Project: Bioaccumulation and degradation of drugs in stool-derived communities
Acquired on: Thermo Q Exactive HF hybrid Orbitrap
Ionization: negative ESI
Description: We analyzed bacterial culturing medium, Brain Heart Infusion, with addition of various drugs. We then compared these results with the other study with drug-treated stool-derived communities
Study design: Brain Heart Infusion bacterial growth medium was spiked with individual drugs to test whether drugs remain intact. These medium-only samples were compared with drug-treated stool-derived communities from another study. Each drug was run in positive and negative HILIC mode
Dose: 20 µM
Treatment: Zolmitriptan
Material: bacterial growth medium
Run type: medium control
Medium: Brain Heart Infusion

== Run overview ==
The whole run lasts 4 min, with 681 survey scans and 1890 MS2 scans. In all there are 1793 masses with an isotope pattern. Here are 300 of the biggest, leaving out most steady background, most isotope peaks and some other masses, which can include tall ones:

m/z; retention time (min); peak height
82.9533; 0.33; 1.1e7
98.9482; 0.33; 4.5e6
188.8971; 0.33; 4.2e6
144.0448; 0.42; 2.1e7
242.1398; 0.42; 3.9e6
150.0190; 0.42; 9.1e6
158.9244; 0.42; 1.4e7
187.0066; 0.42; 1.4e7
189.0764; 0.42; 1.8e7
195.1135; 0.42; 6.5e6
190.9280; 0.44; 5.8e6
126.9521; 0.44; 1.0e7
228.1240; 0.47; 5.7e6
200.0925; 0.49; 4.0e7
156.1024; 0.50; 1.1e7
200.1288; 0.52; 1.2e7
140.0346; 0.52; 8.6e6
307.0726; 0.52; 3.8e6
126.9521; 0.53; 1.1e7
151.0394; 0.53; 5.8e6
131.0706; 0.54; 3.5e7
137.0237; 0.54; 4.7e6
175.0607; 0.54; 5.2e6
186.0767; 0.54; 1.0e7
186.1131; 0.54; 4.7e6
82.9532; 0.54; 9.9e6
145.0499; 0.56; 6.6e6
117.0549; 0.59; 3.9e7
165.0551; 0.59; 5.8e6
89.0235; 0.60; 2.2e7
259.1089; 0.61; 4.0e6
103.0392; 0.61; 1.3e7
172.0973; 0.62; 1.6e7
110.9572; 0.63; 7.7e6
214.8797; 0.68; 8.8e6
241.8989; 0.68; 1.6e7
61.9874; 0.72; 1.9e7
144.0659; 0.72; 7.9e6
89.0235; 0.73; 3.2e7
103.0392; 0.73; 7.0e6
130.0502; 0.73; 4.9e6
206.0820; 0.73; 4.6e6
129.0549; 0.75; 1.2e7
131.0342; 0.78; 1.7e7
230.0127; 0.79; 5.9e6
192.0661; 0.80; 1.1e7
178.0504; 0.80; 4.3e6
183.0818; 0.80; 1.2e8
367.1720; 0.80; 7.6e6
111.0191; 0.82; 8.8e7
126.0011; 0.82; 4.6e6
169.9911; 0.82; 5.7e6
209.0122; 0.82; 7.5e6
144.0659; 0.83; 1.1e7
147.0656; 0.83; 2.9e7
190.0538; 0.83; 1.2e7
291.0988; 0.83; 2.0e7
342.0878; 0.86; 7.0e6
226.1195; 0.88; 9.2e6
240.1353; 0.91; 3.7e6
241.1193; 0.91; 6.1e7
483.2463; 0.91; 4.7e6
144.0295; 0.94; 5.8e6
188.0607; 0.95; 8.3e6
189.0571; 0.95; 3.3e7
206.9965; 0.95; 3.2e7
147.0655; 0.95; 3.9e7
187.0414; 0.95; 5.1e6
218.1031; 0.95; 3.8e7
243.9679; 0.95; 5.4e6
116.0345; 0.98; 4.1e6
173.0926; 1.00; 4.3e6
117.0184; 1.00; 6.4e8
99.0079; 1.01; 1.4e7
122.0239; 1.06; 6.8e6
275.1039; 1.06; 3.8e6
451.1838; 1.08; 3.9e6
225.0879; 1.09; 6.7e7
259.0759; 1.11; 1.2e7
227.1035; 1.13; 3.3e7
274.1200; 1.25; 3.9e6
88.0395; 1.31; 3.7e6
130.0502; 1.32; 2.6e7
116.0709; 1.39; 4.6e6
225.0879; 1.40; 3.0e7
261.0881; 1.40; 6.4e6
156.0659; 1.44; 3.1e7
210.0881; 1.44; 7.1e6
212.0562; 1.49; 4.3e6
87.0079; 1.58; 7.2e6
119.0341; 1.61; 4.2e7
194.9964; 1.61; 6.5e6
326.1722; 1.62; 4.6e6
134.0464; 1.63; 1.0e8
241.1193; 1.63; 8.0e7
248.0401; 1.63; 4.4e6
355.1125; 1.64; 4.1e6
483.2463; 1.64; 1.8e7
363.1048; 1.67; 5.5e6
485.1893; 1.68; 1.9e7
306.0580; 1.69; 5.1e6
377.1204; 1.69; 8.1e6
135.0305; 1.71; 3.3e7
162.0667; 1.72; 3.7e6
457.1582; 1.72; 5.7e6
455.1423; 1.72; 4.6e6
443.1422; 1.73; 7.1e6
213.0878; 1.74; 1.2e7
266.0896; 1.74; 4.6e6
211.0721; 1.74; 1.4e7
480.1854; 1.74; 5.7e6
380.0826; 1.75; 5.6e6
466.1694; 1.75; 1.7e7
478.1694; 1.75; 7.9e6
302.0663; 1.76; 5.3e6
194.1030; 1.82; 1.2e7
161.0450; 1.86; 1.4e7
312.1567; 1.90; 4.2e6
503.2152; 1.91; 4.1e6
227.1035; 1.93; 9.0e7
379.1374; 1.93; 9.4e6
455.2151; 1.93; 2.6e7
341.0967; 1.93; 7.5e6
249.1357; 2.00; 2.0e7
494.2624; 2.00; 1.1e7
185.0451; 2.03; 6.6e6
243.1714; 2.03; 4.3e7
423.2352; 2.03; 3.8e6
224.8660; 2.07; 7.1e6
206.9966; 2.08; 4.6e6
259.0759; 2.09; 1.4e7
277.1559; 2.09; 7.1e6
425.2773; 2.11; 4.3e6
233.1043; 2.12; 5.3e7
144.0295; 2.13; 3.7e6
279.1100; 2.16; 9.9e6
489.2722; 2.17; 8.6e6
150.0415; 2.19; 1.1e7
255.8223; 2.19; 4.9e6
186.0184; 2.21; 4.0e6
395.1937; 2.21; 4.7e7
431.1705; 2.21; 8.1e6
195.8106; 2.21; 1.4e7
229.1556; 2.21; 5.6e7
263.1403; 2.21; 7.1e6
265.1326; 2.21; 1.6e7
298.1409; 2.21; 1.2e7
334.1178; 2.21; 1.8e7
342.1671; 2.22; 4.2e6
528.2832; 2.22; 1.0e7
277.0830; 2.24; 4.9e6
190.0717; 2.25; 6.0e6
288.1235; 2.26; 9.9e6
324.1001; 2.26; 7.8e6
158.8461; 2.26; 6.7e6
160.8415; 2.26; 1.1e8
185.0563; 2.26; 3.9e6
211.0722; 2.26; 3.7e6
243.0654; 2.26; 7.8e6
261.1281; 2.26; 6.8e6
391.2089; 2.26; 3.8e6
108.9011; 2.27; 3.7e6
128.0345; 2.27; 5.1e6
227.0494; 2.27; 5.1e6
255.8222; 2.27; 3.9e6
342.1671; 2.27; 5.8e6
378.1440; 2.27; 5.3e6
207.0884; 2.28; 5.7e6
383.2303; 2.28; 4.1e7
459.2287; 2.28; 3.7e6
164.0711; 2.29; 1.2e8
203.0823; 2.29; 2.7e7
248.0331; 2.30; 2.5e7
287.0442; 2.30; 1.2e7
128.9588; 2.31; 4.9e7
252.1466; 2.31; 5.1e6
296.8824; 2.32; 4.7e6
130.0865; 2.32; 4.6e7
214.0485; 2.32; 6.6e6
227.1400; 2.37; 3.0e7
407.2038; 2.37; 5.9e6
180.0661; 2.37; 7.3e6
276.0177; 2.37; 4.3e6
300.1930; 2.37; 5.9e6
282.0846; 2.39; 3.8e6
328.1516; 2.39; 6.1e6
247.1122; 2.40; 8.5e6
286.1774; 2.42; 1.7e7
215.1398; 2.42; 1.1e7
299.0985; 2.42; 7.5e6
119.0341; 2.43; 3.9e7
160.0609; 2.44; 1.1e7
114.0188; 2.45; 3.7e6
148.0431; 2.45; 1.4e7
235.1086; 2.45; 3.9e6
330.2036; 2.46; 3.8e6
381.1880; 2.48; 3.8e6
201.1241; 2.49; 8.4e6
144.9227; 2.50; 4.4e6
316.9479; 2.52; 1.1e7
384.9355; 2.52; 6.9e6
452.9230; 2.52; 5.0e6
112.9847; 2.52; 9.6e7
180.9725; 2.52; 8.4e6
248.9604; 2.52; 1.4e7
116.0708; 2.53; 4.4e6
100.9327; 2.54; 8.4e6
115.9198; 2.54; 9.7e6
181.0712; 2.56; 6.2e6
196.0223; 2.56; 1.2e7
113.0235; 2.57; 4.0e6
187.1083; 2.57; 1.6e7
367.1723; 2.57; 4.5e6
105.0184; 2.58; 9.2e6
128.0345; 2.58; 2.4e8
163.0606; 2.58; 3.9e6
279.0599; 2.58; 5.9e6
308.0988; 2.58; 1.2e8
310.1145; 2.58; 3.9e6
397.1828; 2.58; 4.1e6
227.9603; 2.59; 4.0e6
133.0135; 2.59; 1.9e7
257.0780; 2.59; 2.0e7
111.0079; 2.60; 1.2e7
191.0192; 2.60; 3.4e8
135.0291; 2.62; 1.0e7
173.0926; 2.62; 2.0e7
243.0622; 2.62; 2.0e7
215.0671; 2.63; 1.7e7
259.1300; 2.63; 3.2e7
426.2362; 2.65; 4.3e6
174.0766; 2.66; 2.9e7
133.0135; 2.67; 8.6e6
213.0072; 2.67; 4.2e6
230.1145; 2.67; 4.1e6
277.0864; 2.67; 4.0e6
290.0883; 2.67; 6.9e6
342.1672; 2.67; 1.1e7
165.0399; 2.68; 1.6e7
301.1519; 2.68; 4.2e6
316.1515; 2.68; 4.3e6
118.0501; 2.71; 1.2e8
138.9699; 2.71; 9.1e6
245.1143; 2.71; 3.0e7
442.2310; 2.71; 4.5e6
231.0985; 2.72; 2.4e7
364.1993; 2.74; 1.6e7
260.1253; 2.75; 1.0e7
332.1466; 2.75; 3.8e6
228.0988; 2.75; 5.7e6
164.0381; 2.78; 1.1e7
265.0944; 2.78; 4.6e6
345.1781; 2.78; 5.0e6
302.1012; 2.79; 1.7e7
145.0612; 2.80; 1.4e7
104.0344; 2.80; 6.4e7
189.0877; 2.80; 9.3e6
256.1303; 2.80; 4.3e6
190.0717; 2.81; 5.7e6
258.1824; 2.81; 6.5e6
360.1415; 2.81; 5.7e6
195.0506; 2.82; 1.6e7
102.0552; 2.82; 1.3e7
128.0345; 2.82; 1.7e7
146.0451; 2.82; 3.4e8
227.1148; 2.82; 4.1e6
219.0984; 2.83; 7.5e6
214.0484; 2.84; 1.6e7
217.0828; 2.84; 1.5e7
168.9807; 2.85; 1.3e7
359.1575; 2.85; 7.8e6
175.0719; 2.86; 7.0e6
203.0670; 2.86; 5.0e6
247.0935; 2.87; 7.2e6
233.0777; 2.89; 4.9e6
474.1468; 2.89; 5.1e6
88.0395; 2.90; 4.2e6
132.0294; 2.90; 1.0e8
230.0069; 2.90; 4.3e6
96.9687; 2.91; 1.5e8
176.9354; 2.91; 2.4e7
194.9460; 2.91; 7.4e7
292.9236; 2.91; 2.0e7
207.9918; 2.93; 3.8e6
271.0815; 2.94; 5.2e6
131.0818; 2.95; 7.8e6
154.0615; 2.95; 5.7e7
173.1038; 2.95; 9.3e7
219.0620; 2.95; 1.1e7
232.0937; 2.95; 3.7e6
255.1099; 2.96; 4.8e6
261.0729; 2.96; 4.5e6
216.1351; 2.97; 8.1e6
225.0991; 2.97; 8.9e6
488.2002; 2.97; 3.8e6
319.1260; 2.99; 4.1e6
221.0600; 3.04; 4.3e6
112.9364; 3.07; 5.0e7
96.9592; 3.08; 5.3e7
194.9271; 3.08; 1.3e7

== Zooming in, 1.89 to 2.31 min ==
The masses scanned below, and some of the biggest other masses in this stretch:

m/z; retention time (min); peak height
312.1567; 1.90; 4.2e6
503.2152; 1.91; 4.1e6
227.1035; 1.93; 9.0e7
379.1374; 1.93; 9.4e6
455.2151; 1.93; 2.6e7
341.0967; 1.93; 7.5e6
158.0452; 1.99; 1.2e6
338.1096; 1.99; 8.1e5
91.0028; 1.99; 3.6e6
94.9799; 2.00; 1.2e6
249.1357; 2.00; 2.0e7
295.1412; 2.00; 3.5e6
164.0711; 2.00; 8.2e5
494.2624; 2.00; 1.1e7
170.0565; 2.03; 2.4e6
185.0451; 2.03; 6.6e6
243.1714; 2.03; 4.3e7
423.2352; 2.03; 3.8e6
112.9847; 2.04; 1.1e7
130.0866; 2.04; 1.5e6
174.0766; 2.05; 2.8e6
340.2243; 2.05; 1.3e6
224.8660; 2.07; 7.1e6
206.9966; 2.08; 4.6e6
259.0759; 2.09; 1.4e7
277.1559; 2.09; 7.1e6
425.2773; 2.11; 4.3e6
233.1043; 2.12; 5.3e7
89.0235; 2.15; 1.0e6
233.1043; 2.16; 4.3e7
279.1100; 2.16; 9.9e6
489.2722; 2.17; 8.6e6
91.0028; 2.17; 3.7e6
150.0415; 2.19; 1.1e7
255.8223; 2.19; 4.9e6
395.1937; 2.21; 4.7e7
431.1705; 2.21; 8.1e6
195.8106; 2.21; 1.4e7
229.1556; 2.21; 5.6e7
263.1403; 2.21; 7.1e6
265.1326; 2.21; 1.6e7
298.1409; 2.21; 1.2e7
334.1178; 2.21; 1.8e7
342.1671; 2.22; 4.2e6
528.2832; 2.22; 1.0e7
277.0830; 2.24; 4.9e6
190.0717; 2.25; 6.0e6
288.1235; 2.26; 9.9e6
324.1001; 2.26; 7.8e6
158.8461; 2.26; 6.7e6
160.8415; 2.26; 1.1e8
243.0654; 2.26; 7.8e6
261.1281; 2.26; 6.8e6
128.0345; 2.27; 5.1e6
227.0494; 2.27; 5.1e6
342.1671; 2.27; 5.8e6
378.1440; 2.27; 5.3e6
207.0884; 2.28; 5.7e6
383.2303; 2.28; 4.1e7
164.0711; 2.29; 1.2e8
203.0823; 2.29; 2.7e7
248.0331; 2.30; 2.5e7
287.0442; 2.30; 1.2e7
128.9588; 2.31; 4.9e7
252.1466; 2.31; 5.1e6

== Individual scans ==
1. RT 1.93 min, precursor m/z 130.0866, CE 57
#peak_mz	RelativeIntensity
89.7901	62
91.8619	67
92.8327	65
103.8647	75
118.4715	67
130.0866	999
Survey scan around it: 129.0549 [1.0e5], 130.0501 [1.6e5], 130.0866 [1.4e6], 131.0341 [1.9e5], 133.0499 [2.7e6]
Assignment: Best ion formula, uncertain: C6H12NO2-. A better scan would help confirm this.

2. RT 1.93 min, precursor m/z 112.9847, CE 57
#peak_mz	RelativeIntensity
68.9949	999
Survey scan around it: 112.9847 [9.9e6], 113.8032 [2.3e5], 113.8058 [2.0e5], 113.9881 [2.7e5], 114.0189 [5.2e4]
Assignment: Likely Trifluoroacetic acid, O=C(O)C(F)(F)F (C2HF3O2, [M-H]-). Estimated probability 0.77. Likely class: Carboxylic acids and derivatives. A better scan would help confirm this.
Assigned peaks:
- 68.9949 = CF3- (loss of CO2)
Ranked candidates for C2HF3O2 [M-H]-:
- Trifluoroacetic acid, O=C(O)C(F)(F)F, p=77%
- not listed, p=23%

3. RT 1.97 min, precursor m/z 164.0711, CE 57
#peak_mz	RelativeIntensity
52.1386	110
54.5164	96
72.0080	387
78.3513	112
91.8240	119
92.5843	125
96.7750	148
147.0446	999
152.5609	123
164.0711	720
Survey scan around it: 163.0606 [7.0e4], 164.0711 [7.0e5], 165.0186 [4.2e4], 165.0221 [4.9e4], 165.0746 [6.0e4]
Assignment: Phenylalanine, NC(Cc1ccccc1)C(=O)O; C9H11NO2, [M-H]-. No standard was run. Estimated probability 0.97. Likely class: Carboxylic acids and derivatives.
Assigned peaks:
- 164.0711 = C9H10NO2- precursor
- 147.0446 = C9H7O2- (loss of NH3)
- 72.0080 = C2H2NO2- (loss of C7H8)
Ranked candidates for C9H11NO2 [M-H]-:
- Phenylalanine, NC(Cc1ccccc1)C(=O)O, p=97%
- not listed, p=3%

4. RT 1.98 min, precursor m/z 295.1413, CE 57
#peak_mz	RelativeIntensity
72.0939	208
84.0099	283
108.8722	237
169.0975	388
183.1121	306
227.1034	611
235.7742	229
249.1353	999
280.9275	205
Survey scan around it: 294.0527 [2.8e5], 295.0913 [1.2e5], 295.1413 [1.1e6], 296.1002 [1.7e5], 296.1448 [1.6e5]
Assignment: Best ion formula, uncertain: C13H19N4O4-. Estimated probability 0.52.
Assigned peaks:
- 249.1353 = C12H17N4O2- (loss of CH2O2)
- 227.1034 = C10H15N2O4- (loss of C3H4N2)
- 183.1121 = C9H15N2O2-
- 169.0975 = C8H13N2O2-
- 84.0099 = C3H2NO2-

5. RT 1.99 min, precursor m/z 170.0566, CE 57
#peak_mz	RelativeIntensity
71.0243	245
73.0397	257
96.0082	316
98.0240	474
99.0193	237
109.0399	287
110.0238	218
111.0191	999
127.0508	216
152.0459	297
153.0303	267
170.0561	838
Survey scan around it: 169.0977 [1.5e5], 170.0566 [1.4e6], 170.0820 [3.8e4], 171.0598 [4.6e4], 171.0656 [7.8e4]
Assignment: Tentatively 2-(3,6-dioxopiperazin-2-yl)acetamide, NC(=O)CC1NC(=O)CNC1=O or a related isomer (C6H9N3O3, [M-H]-). Estimated probability 0.56. Likely class: Carboxylic acids and derivatives.
Assigned peaks:
- 170.0561 = C6H8N3O3- precursor
- 153.0303 = C6H5N2O3- (loss of NH3)
- 152.0459 = C6H6N3O2- (loss of H2O)
- 127.0508 = C5H7N2O2- (loss of HNCO)
- 111.0191 = C4H3N2O2- (loss of C2H5NO)
- 110.0238 = C5H4NO2- (loss of CH4N2O)
- 109.0399 = C5H5N2O- (loss of CH3NO2)
- 99.0193 = C3H3N2O2- (loss of C3H5NO)
- 98.0240 = C4H4NO2- (loss of C2H4N2O)
- 96.0082 = C4H2NO2- (loss of C2H6N2O)
- 73.0397 = C2H5N2O- (loss of C4H3NO2)
- 71.0243 = C2H3N2O- (loss of C4H5NO2)

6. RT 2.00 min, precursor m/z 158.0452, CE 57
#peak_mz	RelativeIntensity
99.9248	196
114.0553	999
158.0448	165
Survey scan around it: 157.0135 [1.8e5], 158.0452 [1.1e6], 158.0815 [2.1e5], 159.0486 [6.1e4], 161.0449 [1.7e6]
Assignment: C6H8NO4-; most likely C6H9NO4 as [M-H]-. No structure assigned. Estimated probability 0.80.
Assigned peaks:
- 158.0448 = C6H8NO4- precursor
- 114.0553 = C5H8NO2- (loss of CO2)

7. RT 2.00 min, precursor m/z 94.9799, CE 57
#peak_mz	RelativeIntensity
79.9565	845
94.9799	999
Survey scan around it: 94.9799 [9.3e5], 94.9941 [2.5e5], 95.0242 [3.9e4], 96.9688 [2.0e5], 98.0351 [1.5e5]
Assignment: Best ion formula, uncertain: CH3O3S-. Estimated probability 0.54.
Ranked candidates for CH4O3S [M-H]-:
- Methanesulfonic acid, CS(=O)(=O)O, p=48%
- not listed, p=52%

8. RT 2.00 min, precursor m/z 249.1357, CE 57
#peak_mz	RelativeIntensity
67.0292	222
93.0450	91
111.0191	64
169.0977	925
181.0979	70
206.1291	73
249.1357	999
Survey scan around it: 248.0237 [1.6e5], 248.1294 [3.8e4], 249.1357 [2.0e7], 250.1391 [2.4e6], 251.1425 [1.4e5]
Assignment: Tentatively Cyclo(histidyl-leucyl), CC(C)CC1NC(=O)C(Cc2cnc[nH]2)NC1=O or a related isomer (C12H18N4O2, [M-H]-). Estimated probability 0.67. Likely class: Carboxylic acids and derivatives.
Assigned peaks:
- 249.1357 = C12H17N4O2- precursor
- 206.1291 = C11H16N3O- (loss of HNCO)
- 181.0979 = C9H13N2O2- (loss of C3H4N2)
- 169.0977 = C8H13N2O2- (loss of C4H4N2)
- 111.0191 = C4H3N2O2-
- 93.0450 = C5H5N2-
- 67.0292 = C3H3N2-

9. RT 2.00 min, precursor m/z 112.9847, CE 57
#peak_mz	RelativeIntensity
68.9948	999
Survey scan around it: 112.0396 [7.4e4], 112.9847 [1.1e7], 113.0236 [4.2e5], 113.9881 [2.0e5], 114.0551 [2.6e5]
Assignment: Likely Trifluoroacetic acid, O=C(O)C(F)(F)F (C2HF3O2, [M-H]-). Estimated probability 0.77. Likely class: Carboxylic acids and derivatives. A better scan would help confirm this.
Assigned peaks:
- 68.9948 = CF3- (loss of CO2)
Ranked candidates for C2HF3O2 [M-H]-:
- Trifluoroacetic acid, O=C(O)C(F)(F)F, p=77%
- not listed, p=23%

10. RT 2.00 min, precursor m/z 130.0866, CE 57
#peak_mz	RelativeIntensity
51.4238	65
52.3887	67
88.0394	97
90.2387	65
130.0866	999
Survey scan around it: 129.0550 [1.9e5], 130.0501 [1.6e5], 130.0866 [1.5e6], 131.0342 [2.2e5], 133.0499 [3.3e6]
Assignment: Composition C6H12NO2-; not identified further. A better scan would help confirm this.

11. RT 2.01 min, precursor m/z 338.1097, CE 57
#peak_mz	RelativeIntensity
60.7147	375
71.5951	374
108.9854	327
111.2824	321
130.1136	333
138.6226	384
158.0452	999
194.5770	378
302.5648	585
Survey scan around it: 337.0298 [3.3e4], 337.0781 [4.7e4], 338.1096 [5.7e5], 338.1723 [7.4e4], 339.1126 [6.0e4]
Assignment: Best ion formula, uncertain: C12H20NO10-. A better scan would help confirm this. Much of the strong signal is not assigned to this ion.

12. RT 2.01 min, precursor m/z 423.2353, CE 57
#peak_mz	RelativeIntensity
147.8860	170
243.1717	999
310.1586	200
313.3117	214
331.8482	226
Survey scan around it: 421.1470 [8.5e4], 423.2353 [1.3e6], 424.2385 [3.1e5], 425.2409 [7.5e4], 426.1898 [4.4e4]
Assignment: Candidate ion formulas, none certain: C23H35O7- 0.14. Neutral losses: C6H12O6 to 243.1717.

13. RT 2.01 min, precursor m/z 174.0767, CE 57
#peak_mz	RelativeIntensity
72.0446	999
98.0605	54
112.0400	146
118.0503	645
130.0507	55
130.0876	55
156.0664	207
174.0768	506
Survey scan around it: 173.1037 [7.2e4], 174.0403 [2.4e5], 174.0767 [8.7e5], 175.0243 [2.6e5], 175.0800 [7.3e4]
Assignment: Composition C7H12NO4-; not identified further. Estimated probability 1.00. Likely class: Carboxylic acids and derivatives.
Assigned peaks:
- 174.0768 = C7H12NO4- precursor
- 156.0664 = C7H10NO3- (loss of H2O)
- 130.0876 = C6H12NO2- (loss of CO2)
- 130.0507 = C5H8NO3- (loss of C2H4O)
- 118.0503 = C4H8NO3- (loss of C3H4O)
- 112.0400 = C5H6NO2- (loss of C2H6O2)
- 98.0605 = C5H8NO- (loss of C2H4O3)
- 72.0446 = C3H6NO-

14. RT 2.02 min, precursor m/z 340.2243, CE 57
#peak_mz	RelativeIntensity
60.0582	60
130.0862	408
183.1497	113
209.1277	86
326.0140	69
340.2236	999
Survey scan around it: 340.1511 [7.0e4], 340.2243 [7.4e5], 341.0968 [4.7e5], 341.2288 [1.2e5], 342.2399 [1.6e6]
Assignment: Composition C17H30N3O4-; not identified further. Estimated probability 0.96.
Assigned peaks:
- 340.2236 = C17H30N3O4- precursor
- 209.1277 = C11H17N2O2-
- 183.1497 = C10H19N2O-
- 130.0862 = C6H12NO2-

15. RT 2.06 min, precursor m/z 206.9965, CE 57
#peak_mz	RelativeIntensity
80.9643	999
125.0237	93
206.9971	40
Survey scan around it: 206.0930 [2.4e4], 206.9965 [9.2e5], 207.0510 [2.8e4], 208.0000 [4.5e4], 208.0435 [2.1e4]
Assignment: C6H7O6S-; most likely C6H8O6S as [M-H]-. No structure assigned. Estimated probability 1.00.
Assigned peaks:
- 206.9971 = C6H7O6S- precursor
- 125.0237 = C6H5O3- (loss of H2O3S)
- 80.9643 = HO3S-
Ranked candidates for C6H8O6S [M-H]-:
- hydroxy-[5-(hydroxymethyl)furan-2-yl]methanesulfonic acid, O=S(=O)(O)C(O)c1ccc(CO)o1, p=20%
- not listed, p=80%

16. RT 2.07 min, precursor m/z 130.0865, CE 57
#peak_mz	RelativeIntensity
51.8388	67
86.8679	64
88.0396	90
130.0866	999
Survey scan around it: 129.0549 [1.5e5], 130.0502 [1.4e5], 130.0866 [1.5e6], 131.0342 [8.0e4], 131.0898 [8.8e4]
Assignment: Best ion formula, uncertain: C6H12NO2-. A better scan would help confirm this.

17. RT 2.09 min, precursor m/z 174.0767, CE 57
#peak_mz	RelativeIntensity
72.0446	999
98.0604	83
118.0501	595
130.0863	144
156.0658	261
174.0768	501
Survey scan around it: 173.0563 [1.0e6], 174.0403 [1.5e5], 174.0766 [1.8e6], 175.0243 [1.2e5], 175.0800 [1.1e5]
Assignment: Composition C7H12NO4-; not identified further. Estimated probability 1.00. Likely class: Carboxylic acids and derivatives.
Assigned peaks:
- 174.0768 = C7H12NO4- precursor
- 156.0658 = C7H10NO3- (loss of H2O)
- 130.0863 = C6H12NO2- (loss of CO2)
- 118.0501 = C4H8NO3- (loss of C3H4O)
- 98.0604 = C5H8NO- (loss of C2H4O3)
- 72.0446 = C3H6NO-

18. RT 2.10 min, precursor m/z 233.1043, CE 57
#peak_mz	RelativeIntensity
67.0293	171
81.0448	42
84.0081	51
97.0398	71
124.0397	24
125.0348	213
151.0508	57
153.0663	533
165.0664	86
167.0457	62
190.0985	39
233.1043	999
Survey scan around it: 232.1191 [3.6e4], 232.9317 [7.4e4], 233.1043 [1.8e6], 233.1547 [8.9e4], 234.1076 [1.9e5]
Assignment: Cyclo(his-pro), C11H14N4O2, [M-H]-, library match (level 2). SMILES O=C1NC(Cc2cnc[nH]2)C(=O)N2CCCC12 No standard was run, so an isomer is possible. Class: Organic acids and derivatives > Carboxylic acids and derivatives.
Assigned peaks:
- 233.1043 = C11H13N4O2- precursor
- 190.0985 = C10H12N3O- (loss of HNCO)
- 165.0664 = C8H9N2O2- (*CC1NC(=O)C2CCCN2C1=O)
- 153.0663 = C7H9N2O2- (*C1NC(=O)C2CCCN2C1=O)
- 151.0508 = C7H7N2O2- (*C1NC(=O)C2CCCN2C1=O)
- 125.0348 = C5H5N2O2-
- 97.0398 = C4H5N2O-
- 84.0081 = C3H2NO2-
- 81.0448 = C4H5N2- (*Cc1cnc[nH]1)
- 67.0293 = C3H3N2-

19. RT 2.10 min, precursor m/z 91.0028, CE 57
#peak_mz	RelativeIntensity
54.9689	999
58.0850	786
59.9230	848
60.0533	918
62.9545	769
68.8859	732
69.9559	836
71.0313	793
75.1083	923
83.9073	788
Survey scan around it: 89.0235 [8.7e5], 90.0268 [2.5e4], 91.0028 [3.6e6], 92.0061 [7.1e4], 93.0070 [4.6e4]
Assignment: Likely inorganic or metal-containing ion. A better scan would help confirm this. Estimated probability 0.78.

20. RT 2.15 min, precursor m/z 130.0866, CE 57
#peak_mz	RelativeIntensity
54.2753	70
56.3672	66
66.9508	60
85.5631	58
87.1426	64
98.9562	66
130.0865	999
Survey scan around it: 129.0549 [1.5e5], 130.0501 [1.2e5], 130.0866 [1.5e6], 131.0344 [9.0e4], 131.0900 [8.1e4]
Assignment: Best ion formula, uncertain: C6H12NO2-. A better scan would help confirm this.

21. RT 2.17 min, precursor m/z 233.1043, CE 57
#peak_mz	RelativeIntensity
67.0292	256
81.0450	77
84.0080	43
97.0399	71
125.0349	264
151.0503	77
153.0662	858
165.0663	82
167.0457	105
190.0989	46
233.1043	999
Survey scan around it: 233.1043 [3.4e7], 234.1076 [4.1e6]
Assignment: Formula C11H14N4O2, ion [M-H]-. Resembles Cyclo(his-pro) (O=C1NC(Cc2cnc[nH]2)C(=O)N2CCCC12) but not peak for peak; possibly an isomer. Class: Carboxylic acids and derivatives.
Assigned peaks:
- 233.1043 = C11H13N4O2- precursor
- 190.0989 = C10H12N3O- (loss of HNCO)
- 165.0663 = C8H9N2O2- (loss of C3H4N2)
- 153.0662 = C7H9N2O2- (loss of C4H4N2)
- 151.0503 = C7H7N2O2- (loss of C4H6N2)
- 125.0349 = C5H5N2O2-
- 97.0399 = C4H5N2O-
- 84.0080 = C3H2NO2-
- 81.0450 = C4H5N2-
- 67.0292 = C3H3N2-

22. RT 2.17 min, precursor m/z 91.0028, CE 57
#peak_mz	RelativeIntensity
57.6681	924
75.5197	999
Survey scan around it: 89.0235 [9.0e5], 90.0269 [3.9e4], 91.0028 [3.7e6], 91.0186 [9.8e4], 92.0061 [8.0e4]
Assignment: Likely inorganic or metal-containing ion. A better scan would help confirm this. Estimated probability 0.77.

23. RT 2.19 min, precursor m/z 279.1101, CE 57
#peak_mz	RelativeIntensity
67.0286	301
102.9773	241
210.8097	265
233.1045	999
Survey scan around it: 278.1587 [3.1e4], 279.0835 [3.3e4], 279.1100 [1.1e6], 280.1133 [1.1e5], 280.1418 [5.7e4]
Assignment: Elutes with scan 21, and together they fit one molecule, C11H14N4O2, as [M-H]- there and [M+HCOO]- here. The ion is then C12H15N4O4-.
Assigned peaks:
- 233.1045 = C11H13N4O2- (loss of CH2O2)
- 67.0286 = C3H3N2-

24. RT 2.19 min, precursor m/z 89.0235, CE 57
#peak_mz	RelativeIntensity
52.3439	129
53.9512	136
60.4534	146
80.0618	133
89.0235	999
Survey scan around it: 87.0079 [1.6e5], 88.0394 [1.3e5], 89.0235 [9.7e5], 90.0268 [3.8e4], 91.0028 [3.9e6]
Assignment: Composition C3H5O3-; not identified further. A better scan would help confirm this.

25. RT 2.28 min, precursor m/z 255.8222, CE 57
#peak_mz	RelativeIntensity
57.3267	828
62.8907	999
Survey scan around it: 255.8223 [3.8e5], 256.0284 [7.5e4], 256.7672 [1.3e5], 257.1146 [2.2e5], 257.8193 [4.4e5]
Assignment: Likely inorganic or metal-containing ion. A better scan would help confirm this. Estimated probability 0.78.

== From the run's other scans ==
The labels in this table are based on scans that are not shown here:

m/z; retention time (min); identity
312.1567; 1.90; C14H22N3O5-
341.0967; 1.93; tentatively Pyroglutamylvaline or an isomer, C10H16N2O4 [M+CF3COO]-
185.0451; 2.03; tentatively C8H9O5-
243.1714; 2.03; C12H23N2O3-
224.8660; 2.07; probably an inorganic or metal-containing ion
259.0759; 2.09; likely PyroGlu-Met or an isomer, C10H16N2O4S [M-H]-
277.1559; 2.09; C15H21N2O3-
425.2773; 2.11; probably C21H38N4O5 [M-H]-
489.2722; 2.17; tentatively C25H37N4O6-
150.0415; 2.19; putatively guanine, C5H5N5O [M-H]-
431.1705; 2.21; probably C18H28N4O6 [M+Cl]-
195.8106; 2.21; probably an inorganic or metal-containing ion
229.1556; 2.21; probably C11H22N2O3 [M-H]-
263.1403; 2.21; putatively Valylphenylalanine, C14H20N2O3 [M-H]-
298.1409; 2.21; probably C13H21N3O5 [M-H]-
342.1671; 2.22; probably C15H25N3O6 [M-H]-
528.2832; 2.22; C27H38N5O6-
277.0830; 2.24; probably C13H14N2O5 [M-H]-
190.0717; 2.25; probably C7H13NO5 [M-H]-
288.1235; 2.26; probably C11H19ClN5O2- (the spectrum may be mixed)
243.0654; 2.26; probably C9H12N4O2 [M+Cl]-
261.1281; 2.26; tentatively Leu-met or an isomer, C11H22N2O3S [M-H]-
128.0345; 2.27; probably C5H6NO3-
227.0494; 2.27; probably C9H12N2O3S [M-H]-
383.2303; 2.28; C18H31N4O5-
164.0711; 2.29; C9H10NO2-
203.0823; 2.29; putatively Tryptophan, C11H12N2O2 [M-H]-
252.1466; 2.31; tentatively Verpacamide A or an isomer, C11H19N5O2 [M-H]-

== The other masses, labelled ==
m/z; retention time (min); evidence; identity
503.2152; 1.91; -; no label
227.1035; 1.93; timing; probably [M-H]- of the molecule that gives 341.0967 (tentatively Pyroglutamylvaline or an isomer)
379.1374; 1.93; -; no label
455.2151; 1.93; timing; probably [2M-H]- of the molecule that gives 341.0967 (tentatively Pyroglutamylvaline or an isomer)
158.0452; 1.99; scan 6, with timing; C6H8NO4-, probably an in-source fragment of the molecule that gives 338.1096 (tentatively C12H20NO10-)
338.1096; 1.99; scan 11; tentatively C12H20NO10- (the spectrum may be mixed)
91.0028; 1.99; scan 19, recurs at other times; probably an inorganic or metal-containing ion (perhaps background, or a peak's tail)
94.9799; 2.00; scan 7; tentatively CH3O3S-
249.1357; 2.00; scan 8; tentatively Cyclo(histidyl-leucyl) or an isomer, C12H18N4O2 [M-H]-
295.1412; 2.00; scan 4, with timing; probably [M+HCOO]- of the molecule that gives 249.1357 (tentatively Cyclo(histidyl-leucyl) or an isomer)
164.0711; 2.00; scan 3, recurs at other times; Phenylalanine, C9H11NO2 [M-H]- (perhaps background, or a peak's tail)
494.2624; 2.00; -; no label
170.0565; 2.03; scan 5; tentatively 2-(3,6-dioxopiperazin-2-yl)acetamide or an isomer, C6H9N3O3 [M-H]-
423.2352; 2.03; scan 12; no label
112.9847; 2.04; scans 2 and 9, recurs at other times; likely Trifluoroacetic acid, C2HF3O2 [M-H]-, usually a lab contaminant (perhaps background, or a peak's tail)
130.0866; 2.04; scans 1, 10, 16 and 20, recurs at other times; tentatively C6H12NO2- (perhaps background, or a peak's tail)
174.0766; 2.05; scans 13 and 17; C7H12NO4-
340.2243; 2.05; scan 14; C17H30N3O4-
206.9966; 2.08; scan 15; probably C6H8O6S [M-H]-
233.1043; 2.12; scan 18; putatively Cyclo(his-pro), C11H14N4O2 [M-H]-
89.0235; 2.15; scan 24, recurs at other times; probably C3H5O3- (perhaps background, or a peak's tail)
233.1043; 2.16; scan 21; tentatively Cyclo(his-pro) or an isomer, C11H14N4O2 [M-H]-
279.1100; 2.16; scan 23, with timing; probably [M+HCOO]- of the molecule that gives 233.1043 (tentatively Cyclo(his-pro) or an isomer)
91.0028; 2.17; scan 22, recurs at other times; probably an inorganic or metal-containing ion (perhaps background, or a peak's tail)
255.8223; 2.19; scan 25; probably an inorganic or metal-containing ion
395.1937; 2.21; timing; probably [M-H]- of the molecule that gives 431.1705 (C18H28N4O6)
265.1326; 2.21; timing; probably [M+Cl]- of the molecule that gives 229.1556 (C11H22N2O3)
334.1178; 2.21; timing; probably [M+Cl]- of the molecule that gives 298.1409 (C13H21N3O5)
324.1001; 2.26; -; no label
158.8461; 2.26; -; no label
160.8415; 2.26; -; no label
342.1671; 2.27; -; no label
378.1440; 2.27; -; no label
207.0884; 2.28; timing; probably [M-H]- of the molecule that gives 243.0654 (C9H12N4O2)
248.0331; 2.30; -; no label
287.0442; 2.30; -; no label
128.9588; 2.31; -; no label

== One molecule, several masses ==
- At 1.93 min, 3 masses probably come from one molecule, tentatively Pyroglutamylvaline or an isomer (C10H16N2O4): 341.0967 [M+CF3COO]-, 227.1035 [M-H]- and 455.2151 [2M-H]-.
- At 2.00 min, 2 masses probably come from one molecule, tentatively Cyclo(histidyl-leucyl) or an isomer (C12H18N4O2): 249.1357 [M-H]- and 295.1412 [M+HCOO]-.
- At 2.16 min, 2 masses probably come from one molecule, tentatively Cyclo(his-pro) or an isomer (C11H14N4O2): 233.1043 [M-H]- and 279.1100 [M+HCOO]-.
- At 2.21 min, 2 masses probably come from one molecule, C18H28N4O6: 431.1705 [M+Cl]- and 395.1937 [M-H]-.
- At 2.21 min, 2 masses probably come from one molecule, C11H22N2O3: 229.1556 [M-H]- and 265.1326 [M+Cl]-.
- At 2.21 min, 2 masses probably come from one molecule, C13H21N3O5: 298.1409 [M-H]- and 334.1178 [M+Cl]-.
- At 2.26 min, 2 masses probably come from one molecule, C9H12N4O2: 243.0654 [M+Cl]- and 207.0884 [M-H]-.